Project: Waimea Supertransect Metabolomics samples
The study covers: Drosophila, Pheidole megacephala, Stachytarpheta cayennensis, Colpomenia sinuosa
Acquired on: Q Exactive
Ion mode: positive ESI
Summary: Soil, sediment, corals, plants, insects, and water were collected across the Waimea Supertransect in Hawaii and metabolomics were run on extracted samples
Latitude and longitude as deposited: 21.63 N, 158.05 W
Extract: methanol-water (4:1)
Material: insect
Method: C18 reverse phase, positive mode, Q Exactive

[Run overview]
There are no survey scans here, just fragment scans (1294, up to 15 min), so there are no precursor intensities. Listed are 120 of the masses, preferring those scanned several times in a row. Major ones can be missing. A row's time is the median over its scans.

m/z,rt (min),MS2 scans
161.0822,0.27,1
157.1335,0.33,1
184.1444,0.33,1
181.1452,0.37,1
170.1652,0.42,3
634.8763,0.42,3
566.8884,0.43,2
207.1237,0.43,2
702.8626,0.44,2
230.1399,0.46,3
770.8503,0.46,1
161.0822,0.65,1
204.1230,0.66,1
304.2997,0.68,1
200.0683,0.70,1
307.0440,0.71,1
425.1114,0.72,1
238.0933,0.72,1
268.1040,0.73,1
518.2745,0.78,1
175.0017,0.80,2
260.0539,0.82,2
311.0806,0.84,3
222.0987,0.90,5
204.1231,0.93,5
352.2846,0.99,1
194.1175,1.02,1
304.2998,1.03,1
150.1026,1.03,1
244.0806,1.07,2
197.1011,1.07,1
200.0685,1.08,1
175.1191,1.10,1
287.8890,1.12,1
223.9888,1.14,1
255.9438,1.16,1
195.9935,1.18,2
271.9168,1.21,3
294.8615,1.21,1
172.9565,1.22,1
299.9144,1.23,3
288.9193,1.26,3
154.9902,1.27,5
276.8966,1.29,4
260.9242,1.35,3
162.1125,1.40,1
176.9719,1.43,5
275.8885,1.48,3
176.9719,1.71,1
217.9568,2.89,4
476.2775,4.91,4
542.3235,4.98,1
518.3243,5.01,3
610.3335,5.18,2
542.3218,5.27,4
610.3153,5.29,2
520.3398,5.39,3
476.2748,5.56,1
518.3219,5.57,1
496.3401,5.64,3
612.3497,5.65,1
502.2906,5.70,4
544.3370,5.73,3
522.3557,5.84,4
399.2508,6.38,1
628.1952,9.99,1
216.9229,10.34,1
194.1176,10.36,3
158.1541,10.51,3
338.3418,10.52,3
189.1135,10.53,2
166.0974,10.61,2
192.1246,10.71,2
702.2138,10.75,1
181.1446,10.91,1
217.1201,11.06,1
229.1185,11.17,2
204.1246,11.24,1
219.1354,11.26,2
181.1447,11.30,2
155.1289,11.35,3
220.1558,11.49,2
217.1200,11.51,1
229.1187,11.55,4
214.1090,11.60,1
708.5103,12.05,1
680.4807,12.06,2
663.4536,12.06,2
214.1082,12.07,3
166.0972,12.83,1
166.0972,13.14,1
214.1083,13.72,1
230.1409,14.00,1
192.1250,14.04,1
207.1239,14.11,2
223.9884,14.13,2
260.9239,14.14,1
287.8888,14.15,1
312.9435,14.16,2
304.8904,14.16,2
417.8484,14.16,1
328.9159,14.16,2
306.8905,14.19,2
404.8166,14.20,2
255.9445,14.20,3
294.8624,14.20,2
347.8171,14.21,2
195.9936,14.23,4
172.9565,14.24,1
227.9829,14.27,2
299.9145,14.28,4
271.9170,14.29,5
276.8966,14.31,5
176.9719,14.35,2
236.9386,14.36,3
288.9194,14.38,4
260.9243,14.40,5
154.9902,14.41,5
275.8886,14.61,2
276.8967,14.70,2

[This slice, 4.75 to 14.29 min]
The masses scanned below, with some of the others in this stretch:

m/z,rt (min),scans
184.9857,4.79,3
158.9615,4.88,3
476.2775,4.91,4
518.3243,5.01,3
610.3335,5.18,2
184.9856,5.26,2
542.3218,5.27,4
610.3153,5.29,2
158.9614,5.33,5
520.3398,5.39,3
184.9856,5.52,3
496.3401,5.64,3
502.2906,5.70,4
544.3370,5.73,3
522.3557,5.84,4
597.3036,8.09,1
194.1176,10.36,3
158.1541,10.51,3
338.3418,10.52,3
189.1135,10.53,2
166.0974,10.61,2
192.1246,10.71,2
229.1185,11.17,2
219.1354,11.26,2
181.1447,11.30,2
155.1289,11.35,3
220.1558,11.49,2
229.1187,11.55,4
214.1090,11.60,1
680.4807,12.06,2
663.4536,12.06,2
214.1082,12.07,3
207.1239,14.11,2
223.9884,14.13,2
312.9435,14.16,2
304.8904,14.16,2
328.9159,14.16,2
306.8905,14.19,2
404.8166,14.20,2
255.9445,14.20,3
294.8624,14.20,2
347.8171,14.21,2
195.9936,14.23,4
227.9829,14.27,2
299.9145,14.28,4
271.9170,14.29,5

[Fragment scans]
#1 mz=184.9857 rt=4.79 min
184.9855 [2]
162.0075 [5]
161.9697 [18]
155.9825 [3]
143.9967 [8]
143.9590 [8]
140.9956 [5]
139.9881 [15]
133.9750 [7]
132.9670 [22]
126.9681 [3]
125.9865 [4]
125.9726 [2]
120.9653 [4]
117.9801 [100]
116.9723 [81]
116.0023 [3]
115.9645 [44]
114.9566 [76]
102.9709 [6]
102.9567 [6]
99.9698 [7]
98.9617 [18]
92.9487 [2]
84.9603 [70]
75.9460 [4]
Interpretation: Likely inorganic or metal-containing ion. (p = 0.80)

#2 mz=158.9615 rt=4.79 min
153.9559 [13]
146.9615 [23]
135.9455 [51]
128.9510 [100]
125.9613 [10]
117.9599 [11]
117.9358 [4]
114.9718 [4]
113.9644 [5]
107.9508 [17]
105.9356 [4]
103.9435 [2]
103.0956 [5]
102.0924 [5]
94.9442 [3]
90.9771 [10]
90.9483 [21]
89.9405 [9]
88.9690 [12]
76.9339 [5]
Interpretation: Likely salt cluster ion. (p = 0.80)

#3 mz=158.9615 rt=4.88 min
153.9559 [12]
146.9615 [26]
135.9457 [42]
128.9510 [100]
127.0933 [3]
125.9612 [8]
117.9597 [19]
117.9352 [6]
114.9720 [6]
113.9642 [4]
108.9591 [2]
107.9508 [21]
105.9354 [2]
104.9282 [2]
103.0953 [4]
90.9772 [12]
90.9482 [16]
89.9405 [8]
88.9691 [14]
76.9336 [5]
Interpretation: Likely salt cluster ion. (p = 0.80)

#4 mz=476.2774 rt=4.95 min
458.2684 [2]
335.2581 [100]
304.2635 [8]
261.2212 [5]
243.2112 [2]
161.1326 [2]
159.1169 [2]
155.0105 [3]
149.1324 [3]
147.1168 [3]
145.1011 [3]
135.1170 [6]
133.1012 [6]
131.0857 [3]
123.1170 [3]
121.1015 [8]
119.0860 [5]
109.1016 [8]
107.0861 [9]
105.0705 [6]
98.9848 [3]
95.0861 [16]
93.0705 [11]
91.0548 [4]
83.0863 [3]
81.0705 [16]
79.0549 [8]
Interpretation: Lipid: LPE 18:3 (C23H42NO7P, [M+H]+).
Peak assignments: 135.1170 C10H15+; 133.1012 C10H13+; 121.1015 C9H13+; 119.0860 C9H11+; 109.1016 C8H13+; 107.0861 C8H11+; 105.0705 C8H9+; 95.0861 C7H11+; 93.0705 C7H9+; 91.0548 C7H7+; 81.0705 C6H9+; 79.0549 C6H7+

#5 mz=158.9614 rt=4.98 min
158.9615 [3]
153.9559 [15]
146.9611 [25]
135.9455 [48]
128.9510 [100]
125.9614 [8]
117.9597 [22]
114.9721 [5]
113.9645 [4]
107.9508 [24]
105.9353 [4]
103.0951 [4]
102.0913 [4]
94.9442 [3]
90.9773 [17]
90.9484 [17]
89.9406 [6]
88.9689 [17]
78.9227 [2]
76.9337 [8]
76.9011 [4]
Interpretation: Likely salt cluster ion. (p = 0.80)

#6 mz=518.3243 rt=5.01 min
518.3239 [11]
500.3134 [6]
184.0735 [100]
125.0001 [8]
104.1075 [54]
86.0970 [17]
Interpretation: Level 3: LPC 18:3 | C26H48NO7P | [M+H]+. The chain is known only by its carbons and double bonds.
Peak assignments: 518.3239 precursor; 184.0735 C5H15NO4P+; 125.0001 C2H6O4P+; 104.1075 C5H14NO+; 86.0970 C5H12N+

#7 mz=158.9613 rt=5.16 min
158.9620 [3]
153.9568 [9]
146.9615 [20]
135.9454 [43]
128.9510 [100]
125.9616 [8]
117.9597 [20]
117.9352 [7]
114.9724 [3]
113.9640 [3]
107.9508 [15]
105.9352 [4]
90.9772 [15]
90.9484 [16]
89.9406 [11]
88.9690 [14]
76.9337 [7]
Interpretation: Likely salt cluster ion. (p = 0.80)

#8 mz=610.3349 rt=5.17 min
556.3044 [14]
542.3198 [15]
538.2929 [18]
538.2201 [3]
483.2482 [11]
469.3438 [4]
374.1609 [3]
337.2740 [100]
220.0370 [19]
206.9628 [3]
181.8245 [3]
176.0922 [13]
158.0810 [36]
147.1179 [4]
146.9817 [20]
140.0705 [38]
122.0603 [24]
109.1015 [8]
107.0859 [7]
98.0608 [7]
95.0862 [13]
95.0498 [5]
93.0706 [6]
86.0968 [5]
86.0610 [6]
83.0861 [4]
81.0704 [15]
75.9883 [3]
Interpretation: Losses from the precursor: 3 H2O to 556.3044. By mass alone: 122.0603 C7H8NO+, 109.1015 C8H13+, 107.0859 C8H11+, 98.0608 C5H8NO+, 95.0862 C7H11+, 93.0706 C7H9+, 81.0704 C6H9+.

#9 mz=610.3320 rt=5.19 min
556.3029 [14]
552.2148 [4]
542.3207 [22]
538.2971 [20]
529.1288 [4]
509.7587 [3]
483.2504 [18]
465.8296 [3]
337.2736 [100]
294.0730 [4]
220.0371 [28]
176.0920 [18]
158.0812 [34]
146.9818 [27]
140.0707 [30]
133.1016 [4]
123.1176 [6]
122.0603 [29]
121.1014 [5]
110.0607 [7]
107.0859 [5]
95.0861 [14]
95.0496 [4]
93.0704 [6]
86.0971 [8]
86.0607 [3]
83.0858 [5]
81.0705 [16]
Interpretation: Losses from the precursor: 3 H2O to 556.3029. By mass alone: 123.1176 C9H15+, 122.0603 C7H8NO+, 121.1014 C9H13+, 110.0607 C6H8NO+, 107.0859 C8H11+, 95.0861 C7H11+, 93.0704 C7H9+, 86.0971 C5H12N+, 81.0705 C6H9+.

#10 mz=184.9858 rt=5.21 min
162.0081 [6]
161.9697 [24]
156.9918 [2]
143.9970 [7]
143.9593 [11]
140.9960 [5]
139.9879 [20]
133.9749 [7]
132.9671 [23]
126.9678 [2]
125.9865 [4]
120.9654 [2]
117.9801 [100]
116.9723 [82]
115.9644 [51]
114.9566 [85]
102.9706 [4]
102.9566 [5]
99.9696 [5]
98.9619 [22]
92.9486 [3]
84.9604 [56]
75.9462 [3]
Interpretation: Likely inorganic or metal-containing ion. (p = 0.80)

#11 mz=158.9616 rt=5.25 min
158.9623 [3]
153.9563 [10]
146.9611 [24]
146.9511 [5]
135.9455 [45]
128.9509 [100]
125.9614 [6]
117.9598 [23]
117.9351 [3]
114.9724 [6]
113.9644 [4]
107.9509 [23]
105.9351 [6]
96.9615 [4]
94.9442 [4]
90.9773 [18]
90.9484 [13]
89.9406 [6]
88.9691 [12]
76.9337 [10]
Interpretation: Likely salt cluster ion. (p = 0.80)

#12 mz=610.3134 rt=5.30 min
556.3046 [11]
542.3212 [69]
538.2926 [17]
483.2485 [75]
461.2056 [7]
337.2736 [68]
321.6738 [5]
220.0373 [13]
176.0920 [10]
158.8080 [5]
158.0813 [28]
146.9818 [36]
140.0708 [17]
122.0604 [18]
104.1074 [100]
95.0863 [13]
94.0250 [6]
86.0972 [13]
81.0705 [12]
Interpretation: Ion formula probably C29H50NNaO9P+. Another ion of the same compound would help confirm this. (p = 0.51).
Peak assignments: 538.2926 C26H46NNaO7P+ (loss of C3H4O2); 337.2736 C19H38NaO3+; 176.0920 C7H14NO4+; 158.0813 C7H12NO3+; 146.9818 C2H5NaO4P+; 140.0708 C7H10NO2+; 122.0604 C7H8NO+; 104.1074 C5H14NO+; 95.0863 C7H11+; 86.0972 C5H12N+; 81.0705 C6H9+

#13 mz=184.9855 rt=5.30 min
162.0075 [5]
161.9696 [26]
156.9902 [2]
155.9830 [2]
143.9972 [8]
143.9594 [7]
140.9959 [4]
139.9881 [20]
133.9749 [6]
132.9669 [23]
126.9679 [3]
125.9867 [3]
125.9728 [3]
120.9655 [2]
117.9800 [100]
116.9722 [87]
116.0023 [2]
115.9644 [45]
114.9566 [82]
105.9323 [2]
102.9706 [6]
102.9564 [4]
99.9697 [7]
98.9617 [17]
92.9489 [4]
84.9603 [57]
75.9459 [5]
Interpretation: Likely inorganic or metal-containing ion. (p = 0.80)

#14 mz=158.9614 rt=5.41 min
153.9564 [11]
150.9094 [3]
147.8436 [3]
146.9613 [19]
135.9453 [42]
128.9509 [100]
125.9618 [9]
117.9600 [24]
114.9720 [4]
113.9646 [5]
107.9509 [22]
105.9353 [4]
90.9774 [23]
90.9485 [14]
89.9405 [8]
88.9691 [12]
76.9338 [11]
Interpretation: Likely salt cluster ion. (p = 0.80)

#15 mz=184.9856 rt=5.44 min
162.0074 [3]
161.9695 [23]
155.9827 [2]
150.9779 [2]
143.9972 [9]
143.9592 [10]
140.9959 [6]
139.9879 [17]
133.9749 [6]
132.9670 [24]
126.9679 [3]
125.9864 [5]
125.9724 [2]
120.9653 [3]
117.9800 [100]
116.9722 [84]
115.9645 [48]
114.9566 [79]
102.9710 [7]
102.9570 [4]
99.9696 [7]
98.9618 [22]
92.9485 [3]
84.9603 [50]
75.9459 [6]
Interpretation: Likely inorganic or metal-containing ion. (p = 0.80)

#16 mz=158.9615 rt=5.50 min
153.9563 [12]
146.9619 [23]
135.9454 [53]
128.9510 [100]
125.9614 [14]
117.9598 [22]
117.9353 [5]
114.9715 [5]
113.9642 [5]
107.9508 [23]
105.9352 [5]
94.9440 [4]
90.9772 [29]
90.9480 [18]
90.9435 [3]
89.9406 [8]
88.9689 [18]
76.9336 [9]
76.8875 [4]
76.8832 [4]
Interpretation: Likely salt cluster ion. (p = 0.80)

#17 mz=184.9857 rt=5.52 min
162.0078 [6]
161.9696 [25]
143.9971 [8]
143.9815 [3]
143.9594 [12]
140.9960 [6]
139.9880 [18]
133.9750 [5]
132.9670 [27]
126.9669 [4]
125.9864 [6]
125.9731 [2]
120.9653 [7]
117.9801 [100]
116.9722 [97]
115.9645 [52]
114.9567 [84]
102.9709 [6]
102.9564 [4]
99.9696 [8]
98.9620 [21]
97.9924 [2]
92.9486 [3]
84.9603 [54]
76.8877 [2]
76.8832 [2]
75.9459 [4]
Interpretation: Likely inorganic or metal-containing ion. (p = 0.80)

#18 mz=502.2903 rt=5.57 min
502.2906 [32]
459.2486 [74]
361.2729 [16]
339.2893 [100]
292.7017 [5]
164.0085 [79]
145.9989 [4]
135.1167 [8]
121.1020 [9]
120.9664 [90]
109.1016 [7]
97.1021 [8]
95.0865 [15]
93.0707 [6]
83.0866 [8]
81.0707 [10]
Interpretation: C23H46NNaO7P+; most likely C23H46NO7P as [M+Na]+. No structure assigned. (p = 1.00). Likely class: Glycerophospholipids.
Peak assignments: 502.2906 precursor; 361.2729 C21H38NaO3+; 339.2893 C19H40NaO3+; 164.0085 C2H8NNaO4P+; 145.9989 C2H6NNaO3P+; 135.1167 C10H15+; 121.1020 C9H13+; 109.1016 C8H13+; 97.1021 C7H13+; 95.0865 C7H11+; 93.0707 C7H9+; 83.0866 C6H11+; 81.0707 C6H9+

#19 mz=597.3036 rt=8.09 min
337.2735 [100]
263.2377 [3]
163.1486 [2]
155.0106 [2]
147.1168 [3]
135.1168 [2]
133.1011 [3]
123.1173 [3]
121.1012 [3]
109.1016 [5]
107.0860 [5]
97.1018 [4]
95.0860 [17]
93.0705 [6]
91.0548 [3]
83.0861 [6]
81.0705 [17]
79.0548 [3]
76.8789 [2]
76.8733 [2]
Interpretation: The ion is C27H50O12P+.

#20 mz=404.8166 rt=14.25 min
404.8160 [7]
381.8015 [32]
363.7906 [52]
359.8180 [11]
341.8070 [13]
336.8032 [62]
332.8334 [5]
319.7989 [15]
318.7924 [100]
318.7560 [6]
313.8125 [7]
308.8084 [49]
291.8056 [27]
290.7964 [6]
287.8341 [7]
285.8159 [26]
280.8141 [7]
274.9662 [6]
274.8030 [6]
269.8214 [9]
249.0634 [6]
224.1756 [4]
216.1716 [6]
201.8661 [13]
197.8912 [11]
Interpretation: Likely inorganic or metal-containing ion. (p = 0.80)

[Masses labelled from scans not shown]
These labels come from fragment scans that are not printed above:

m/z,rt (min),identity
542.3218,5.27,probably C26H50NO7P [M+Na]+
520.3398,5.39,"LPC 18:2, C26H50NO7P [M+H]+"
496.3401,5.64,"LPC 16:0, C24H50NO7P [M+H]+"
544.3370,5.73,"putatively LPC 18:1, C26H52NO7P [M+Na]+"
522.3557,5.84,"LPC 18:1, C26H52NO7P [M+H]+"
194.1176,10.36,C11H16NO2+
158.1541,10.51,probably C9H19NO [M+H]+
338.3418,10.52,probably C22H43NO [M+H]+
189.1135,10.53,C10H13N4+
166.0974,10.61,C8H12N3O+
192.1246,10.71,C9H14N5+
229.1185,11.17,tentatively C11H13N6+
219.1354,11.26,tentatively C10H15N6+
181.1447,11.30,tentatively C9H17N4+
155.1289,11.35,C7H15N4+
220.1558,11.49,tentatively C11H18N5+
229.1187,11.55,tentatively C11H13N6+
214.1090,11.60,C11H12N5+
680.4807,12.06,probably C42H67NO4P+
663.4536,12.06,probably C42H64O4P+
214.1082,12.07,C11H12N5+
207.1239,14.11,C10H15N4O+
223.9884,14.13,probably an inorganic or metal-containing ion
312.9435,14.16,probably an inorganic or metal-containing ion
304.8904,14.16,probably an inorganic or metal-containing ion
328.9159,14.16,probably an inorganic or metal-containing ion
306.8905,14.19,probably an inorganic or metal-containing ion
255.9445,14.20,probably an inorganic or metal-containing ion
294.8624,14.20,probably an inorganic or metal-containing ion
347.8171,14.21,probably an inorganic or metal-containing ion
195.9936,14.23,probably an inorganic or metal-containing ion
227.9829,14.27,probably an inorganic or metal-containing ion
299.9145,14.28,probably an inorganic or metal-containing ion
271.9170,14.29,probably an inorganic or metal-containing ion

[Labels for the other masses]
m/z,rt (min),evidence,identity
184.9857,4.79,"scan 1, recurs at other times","probably an inorganic or metal-containing ion (perhaps background, or a peak's tail)"
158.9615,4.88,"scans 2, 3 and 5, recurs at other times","probably a salt cluster ion (perhaps background, or a peak's tail)"
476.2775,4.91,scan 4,"LPE 18:3, C23H42NO7P [M+H]+"
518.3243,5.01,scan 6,"LPC 18:3, C26H48NO7P [M+H]+"
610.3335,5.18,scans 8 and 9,unlabelled
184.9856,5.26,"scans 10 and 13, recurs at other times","probably an inorganic or metal-containing ion (perhaps background, or a peak's tail)"
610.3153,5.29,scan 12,tentatively C29H50NNaO9P+
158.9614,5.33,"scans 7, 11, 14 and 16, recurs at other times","probably a salt cluster ion (perhaps background, or a peak's tail)"
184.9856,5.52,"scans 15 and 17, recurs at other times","probably an inorganic or metal-containing ion (perhaps background, or a peak's tail)"
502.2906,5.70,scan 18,probably C23H46NO7P [M+Na]+
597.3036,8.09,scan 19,probably C27H50O12P+
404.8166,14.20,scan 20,probably an inorganic or metal-containing ion